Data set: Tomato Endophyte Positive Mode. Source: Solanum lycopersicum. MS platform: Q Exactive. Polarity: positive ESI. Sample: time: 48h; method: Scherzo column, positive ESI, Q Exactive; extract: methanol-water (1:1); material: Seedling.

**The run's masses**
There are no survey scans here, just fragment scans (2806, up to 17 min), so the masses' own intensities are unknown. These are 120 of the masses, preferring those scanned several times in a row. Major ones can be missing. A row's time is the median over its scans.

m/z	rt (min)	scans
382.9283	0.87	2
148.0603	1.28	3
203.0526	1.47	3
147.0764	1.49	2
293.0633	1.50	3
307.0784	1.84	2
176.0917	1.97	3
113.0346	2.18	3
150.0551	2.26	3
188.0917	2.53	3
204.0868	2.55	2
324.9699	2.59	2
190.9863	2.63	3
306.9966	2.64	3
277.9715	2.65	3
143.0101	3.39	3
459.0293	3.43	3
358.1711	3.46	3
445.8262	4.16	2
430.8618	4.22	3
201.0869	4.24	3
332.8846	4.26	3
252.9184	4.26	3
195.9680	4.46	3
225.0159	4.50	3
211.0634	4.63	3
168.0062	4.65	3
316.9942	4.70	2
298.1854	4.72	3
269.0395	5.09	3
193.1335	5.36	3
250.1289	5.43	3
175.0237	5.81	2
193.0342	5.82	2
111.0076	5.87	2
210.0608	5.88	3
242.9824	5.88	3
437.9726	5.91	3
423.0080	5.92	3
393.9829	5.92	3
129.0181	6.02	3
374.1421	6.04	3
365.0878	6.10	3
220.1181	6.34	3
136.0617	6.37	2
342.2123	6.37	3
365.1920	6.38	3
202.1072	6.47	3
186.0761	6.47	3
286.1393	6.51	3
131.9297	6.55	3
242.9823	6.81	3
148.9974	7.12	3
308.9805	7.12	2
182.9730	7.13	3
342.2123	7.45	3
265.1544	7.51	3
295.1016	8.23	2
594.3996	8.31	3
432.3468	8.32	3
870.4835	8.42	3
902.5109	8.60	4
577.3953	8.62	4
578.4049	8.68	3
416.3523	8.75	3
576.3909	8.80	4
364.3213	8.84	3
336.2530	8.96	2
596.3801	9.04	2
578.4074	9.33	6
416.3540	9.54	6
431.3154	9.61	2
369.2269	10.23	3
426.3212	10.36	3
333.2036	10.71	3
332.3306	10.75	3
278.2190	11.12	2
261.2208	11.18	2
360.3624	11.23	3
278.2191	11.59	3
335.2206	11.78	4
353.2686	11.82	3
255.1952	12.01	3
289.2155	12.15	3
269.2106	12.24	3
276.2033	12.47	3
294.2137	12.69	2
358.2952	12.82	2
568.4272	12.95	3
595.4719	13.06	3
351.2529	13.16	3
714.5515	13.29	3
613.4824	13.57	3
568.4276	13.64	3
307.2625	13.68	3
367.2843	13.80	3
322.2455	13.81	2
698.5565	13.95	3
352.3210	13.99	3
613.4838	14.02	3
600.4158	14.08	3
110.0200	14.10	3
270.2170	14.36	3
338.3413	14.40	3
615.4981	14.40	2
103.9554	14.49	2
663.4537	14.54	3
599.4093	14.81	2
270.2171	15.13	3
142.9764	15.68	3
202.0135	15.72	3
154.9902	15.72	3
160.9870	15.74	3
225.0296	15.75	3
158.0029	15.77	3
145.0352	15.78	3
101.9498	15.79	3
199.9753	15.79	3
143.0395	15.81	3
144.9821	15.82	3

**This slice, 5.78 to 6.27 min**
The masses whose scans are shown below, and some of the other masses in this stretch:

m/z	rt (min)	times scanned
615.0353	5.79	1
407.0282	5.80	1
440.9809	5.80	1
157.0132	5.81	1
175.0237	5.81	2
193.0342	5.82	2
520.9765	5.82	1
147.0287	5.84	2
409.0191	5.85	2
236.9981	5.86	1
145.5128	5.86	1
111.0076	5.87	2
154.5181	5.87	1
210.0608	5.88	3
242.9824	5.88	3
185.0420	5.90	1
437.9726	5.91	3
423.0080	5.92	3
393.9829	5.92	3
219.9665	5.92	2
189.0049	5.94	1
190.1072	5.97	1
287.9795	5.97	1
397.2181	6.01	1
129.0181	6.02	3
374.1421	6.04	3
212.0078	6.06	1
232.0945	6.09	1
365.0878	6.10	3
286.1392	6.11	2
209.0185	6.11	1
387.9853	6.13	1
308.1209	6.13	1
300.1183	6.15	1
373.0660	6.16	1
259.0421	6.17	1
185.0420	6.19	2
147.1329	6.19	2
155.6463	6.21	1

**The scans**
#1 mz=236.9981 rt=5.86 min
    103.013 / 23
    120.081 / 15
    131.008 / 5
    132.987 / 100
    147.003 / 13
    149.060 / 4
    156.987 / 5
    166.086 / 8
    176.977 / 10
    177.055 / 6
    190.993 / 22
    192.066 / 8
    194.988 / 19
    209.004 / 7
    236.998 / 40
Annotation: Neutral losses: C2H2O to 194.988, CH2O2 to 190.993, C2H4O2 to 176.977. Ranked ion formulas (unconfirmed): C7H10O5PS+, score 0.11; C8H10ClO4S+, score 0.10.

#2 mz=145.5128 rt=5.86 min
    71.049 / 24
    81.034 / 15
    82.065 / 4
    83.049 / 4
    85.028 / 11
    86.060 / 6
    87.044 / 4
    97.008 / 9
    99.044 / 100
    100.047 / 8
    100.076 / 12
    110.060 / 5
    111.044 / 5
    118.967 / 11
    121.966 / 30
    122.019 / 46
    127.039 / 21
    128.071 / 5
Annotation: Unknown.

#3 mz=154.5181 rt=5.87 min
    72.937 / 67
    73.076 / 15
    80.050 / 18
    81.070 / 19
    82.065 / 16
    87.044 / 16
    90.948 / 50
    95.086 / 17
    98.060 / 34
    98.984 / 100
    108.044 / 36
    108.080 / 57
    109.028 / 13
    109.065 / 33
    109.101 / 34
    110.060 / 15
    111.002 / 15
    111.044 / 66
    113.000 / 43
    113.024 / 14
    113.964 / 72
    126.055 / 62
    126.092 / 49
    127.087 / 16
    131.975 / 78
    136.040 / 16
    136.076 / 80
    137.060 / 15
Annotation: No annotation.

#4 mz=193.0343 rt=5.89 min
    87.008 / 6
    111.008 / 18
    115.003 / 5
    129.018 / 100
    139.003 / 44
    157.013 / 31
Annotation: Assigned ions: 157.013 C6H5O5+, 129.018 C5H5O4+. Level 2: Citric acid | C6H8O7 | [M+H]+ | C(=O)(O)CC(O)(CC(=O)O)C(=O)O. Belongs to Organic acids and derivatives / Carboxylic acids and derivatives.

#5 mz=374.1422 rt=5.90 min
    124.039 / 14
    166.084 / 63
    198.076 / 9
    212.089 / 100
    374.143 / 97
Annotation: Neutral losses: C6H10O5 to 212.089. Tentative composition C14H25NNaO9+. This scan alone may not settle the call.

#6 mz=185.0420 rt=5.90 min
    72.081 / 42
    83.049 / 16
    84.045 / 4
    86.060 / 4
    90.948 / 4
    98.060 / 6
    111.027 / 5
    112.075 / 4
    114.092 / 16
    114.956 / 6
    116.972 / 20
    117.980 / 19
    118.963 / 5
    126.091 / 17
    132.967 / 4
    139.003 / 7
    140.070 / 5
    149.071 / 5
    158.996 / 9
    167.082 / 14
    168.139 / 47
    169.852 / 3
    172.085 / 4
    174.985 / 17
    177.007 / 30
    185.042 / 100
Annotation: Tentative composition C6H10NaO5+. This scan alone may not settle the call. Some main peaks are unassigned, so the spectrum may be mixed.

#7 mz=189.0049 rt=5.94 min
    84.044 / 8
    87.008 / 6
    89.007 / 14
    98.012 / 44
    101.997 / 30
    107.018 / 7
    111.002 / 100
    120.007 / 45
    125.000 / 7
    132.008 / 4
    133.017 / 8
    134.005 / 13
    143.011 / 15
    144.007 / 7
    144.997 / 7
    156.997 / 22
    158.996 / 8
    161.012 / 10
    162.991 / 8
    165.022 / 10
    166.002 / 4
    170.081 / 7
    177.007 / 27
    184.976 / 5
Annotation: Small ions: 87.008 C3H3O3+, 84.044 C4H6NO+.

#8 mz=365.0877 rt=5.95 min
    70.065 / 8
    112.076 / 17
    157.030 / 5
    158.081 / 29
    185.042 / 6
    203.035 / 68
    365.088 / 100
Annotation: Neutral losses: C6H10O5 to 203.035. Small ions: 158.081 C7H12NO3+, 112.076 C6H10NO+, 70.065 C4H8N+.

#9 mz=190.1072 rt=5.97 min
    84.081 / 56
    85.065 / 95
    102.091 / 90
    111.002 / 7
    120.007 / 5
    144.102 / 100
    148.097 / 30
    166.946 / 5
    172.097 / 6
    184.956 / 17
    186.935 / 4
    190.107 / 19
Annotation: Peaks explained: 172.097 C8H14NO3+, 148.097 C6H14NO3+, 144.102 C7H14NO2+, 102.091 C5H12NO+, 85.065 C5H9O+, 84.081 C5H10N+. Composition C8H16NO4+; not identified further.

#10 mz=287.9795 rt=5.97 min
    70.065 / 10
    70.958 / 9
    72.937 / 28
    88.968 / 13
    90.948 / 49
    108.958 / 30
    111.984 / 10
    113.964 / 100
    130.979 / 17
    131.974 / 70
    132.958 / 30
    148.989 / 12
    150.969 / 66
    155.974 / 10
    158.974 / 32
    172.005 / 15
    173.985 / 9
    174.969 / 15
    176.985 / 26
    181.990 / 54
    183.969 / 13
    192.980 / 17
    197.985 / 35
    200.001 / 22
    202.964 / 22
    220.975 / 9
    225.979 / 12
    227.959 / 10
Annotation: Reads as inorganic or metal-containing ion.

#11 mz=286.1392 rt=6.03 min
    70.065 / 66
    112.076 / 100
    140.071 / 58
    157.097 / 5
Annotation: Fragment formulas: 157.097 C7H13N2O2+, 140.071 C7H10NO2+, 112.076 C6H10NO+, 70.065 C4H8N+. Likely formula C12H19N3O5 ([M+H]+, ion C12H20N3O5+). Class: Carboxylic acids and derivatives.
Chance of each structure for C12H19N3O5 [M+H]+: CC(=O)N1CCCC1C(=O)NC(CCC(N)=O)C(=O)O (in silico) (0.15) | something else (0.85)

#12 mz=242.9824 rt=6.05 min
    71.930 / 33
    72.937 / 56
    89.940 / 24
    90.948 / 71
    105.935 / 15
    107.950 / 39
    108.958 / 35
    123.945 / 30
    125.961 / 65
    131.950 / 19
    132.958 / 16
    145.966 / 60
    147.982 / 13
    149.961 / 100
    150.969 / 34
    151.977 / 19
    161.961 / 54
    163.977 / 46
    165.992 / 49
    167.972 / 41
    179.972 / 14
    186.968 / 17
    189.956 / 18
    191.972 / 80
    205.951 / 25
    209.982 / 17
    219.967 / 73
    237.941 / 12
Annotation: Reads as inorganic or metal-containing ion.

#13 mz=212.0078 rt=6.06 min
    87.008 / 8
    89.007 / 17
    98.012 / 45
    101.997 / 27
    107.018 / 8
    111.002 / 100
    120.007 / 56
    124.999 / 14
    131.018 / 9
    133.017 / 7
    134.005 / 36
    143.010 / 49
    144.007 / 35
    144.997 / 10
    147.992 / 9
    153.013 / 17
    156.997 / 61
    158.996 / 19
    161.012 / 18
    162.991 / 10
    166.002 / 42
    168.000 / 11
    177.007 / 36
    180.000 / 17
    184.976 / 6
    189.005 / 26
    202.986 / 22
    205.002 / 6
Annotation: Neutral losses: CH2O2 to 166.002.

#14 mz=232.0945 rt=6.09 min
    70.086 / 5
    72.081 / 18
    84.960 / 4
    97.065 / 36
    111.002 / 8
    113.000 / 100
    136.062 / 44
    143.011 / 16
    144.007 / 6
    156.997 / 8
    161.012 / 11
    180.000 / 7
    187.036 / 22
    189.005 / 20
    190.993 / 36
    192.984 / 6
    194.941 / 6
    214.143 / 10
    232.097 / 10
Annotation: Composition C11H15NNaO3+; not identified further. This ion alone may not settle the call.

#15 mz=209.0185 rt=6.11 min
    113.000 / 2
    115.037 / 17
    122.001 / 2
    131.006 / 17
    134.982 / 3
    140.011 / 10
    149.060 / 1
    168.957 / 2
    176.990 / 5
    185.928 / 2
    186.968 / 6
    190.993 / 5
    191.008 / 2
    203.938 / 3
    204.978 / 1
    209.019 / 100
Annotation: Neutral losses: H2O to 191.008. Assigned ions: 191.008 C4H9NaO5P+, 134.982 CH5NaO4P+, 115.037 C3H8NaO3+, 113.000 CH6O4P+. Likely formula C4H11O6P ([M+Na]+, ion C4H11NaO6P+).

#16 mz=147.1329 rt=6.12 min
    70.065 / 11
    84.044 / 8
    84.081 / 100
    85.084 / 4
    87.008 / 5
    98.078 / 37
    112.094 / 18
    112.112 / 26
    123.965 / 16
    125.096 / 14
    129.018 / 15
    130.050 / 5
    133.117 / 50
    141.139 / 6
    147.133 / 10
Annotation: No annotation.

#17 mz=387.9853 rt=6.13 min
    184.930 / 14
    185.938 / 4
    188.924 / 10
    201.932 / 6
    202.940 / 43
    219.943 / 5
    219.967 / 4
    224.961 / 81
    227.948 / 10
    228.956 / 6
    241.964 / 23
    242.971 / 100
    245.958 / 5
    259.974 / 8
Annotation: Reads as inorganic or metal-containing ion.

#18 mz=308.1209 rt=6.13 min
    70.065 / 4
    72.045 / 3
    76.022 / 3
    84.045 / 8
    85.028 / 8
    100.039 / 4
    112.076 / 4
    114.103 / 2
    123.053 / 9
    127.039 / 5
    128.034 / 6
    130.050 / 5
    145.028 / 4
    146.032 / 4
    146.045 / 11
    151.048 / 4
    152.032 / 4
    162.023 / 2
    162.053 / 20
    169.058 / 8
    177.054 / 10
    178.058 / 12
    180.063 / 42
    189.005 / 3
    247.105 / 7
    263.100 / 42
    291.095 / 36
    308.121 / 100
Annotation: Elutes with scan 11, and together they fit one molecule, C12H19N3O5, as [M+H]+ there and [M+Na]+ here. That would make the ion C12H19N3NaO5+.

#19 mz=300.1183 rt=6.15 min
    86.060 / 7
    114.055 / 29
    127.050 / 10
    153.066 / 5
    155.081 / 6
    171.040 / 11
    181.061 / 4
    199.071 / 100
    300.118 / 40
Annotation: Peaks explained: 199.071 C8H11N2O4+, 171.040 C6H7N2O4+, 155.081 C7H11N2O2+, 127.050 C5H7N2O2+, 114.055 C5H8NO2+, 86.060 C4H8NO+. Likely formula C12H17N3O6 ([M+H]+, ion C12H18N3O6+). Class: Carboxylic acids and derivatives.

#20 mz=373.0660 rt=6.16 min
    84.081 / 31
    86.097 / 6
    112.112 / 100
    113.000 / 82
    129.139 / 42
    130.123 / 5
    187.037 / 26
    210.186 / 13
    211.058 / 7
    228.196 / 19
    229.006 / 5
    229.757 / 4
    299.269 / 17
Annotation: Appears at about the same time as scan 15, and the two masses fit one molecule, C4H11O6P, as [M+Na]+ there and [2M+H]+ here. Without that clue: Small ions: 129.139 C7H17N2+, 112.112 C7H14N+, 86.097 C5H12N+, 84.081 C5H10N+. Possible markers: 84.081 (lysine or pipecolate immonium).

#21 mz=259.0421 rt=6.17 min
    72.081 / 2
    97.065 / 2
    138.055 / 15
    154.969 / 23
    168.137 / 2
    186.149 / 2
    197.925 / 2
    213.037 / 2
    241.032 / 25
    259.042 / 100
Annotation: Neutral losses: H2O to 241.032. Small ions: 138.055 C7H8NO2+.

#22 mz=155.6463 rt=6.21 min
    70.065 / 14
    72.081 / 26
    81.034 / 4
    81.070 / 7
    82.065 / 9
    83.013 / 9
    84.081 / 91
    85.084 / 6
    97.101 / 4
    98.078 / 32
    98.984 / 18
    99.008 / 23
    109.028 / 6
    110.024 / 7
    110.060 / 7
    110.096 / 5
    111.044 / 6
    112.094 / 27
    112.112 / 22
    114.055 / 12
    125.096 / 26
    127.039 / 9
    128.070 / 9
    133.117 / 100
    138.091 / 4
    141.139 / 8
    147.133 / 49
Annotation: No annotation.

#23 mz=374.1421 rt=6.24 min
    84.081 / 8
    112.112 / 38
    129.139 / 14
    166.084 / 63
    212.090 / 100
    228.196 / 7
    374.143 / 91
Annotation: Neutral losses: C6H10O5 to 212.090. Peaks explained: 212.090 C8H15NNaO4+, 166.084 C7H13NNaO2+, 112.112 C7H14N+. Tentative composition C14H25NNaO9+.

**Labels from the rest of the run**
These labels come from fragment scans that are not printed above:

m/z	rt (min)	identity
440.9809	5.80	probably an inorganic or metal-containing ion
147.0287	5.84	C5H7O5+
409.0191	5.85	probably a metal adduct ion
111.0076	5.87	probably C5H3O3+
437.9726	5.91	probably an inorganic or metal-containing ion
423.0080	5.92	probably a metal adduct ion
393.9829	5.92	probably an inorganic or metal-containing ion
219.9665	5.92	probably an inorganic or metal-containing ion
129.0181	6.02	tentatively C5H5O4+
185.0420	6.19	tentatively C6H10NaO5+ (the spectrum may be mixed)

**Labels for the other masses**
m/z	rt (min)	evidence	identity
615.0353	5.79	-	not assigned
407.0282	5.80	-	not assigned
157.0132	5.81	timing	probably [M+H-2H2O]+ of the molecule that gives 193.0342 (putatively Citric acid)
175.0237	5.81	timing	probably [M+H-H2O]+ of the molecule that gives 193.0342 (putatively Citric acid)
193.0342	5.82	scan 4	putatively Citric acid, C6H8O7 [M+H]+
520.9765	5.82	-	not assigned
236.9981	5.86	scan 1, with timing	probably [M+2Na-H]+ of the molecule that gives 193.0342 (putatively Citric acid)
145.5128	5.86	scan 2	not assigned
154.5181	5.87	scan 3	not assigned
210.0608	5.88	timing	probably [M+NH4]+ of the molecule that gives 193.0342 (putatively Citric acid)
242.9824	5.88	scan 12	probably an inorganic or metal-containing ion
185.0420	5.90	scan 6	tentatively C6H10NaO5+ (the spectrum may be mixed)
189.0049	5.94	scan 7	not assigned
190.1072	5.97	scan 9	C8H16NO4+
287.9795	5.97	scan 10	probably an inorganic or metal-containing ion
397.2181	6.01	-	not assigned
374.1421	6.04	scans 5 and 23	tentatively C14H25NNaO9+
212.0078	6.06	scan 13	not assigned
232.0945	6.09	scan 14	probably C11H15NNaO3+
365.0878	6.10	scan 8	not assigned
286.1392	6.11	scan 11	probably C12H19N3O5 [M+H]+
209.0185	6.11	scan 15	probably C4H11O6P [M+Na]+
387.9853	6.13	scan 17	probably an inorganic or metal-containing ion
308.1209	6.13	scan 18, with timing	probably [M+Na]+ of the molecule that gives 286.1392 (C12H19N3O5)
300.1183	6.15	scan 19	probably C12H17N3O6 [M+H]+
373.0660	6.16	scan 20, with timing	probably [2M+H]+ of the molecule that gives 209.0185 (C4H11O6P)
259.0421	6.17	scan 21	not assigned
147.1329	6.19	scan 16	not assigned
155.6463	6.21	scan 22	not assigned

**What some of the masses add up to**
- At 5.82 min, 5 masses probably come from one molecule, putatively Citric acid (C6H8O7): 193.0342 [M+H]+, 210.0608 [M+NH4]+, 175.0237 [M+H-H2O]+, 157.0132 [M+H-2H2O]+ and 236.9981 [M+2Na-H]+.
- At 6.11 min, 2 masses probably come from one molecule, C12H19N3O5: 286.1392 [M+H]+ and 308.1209 [M+Na]+.
- At 6.11 min, 2 masses probably come from one molecule, C4H11O6P: 209.0185 [M+Na]+ and 373.0660 [2M+H]+.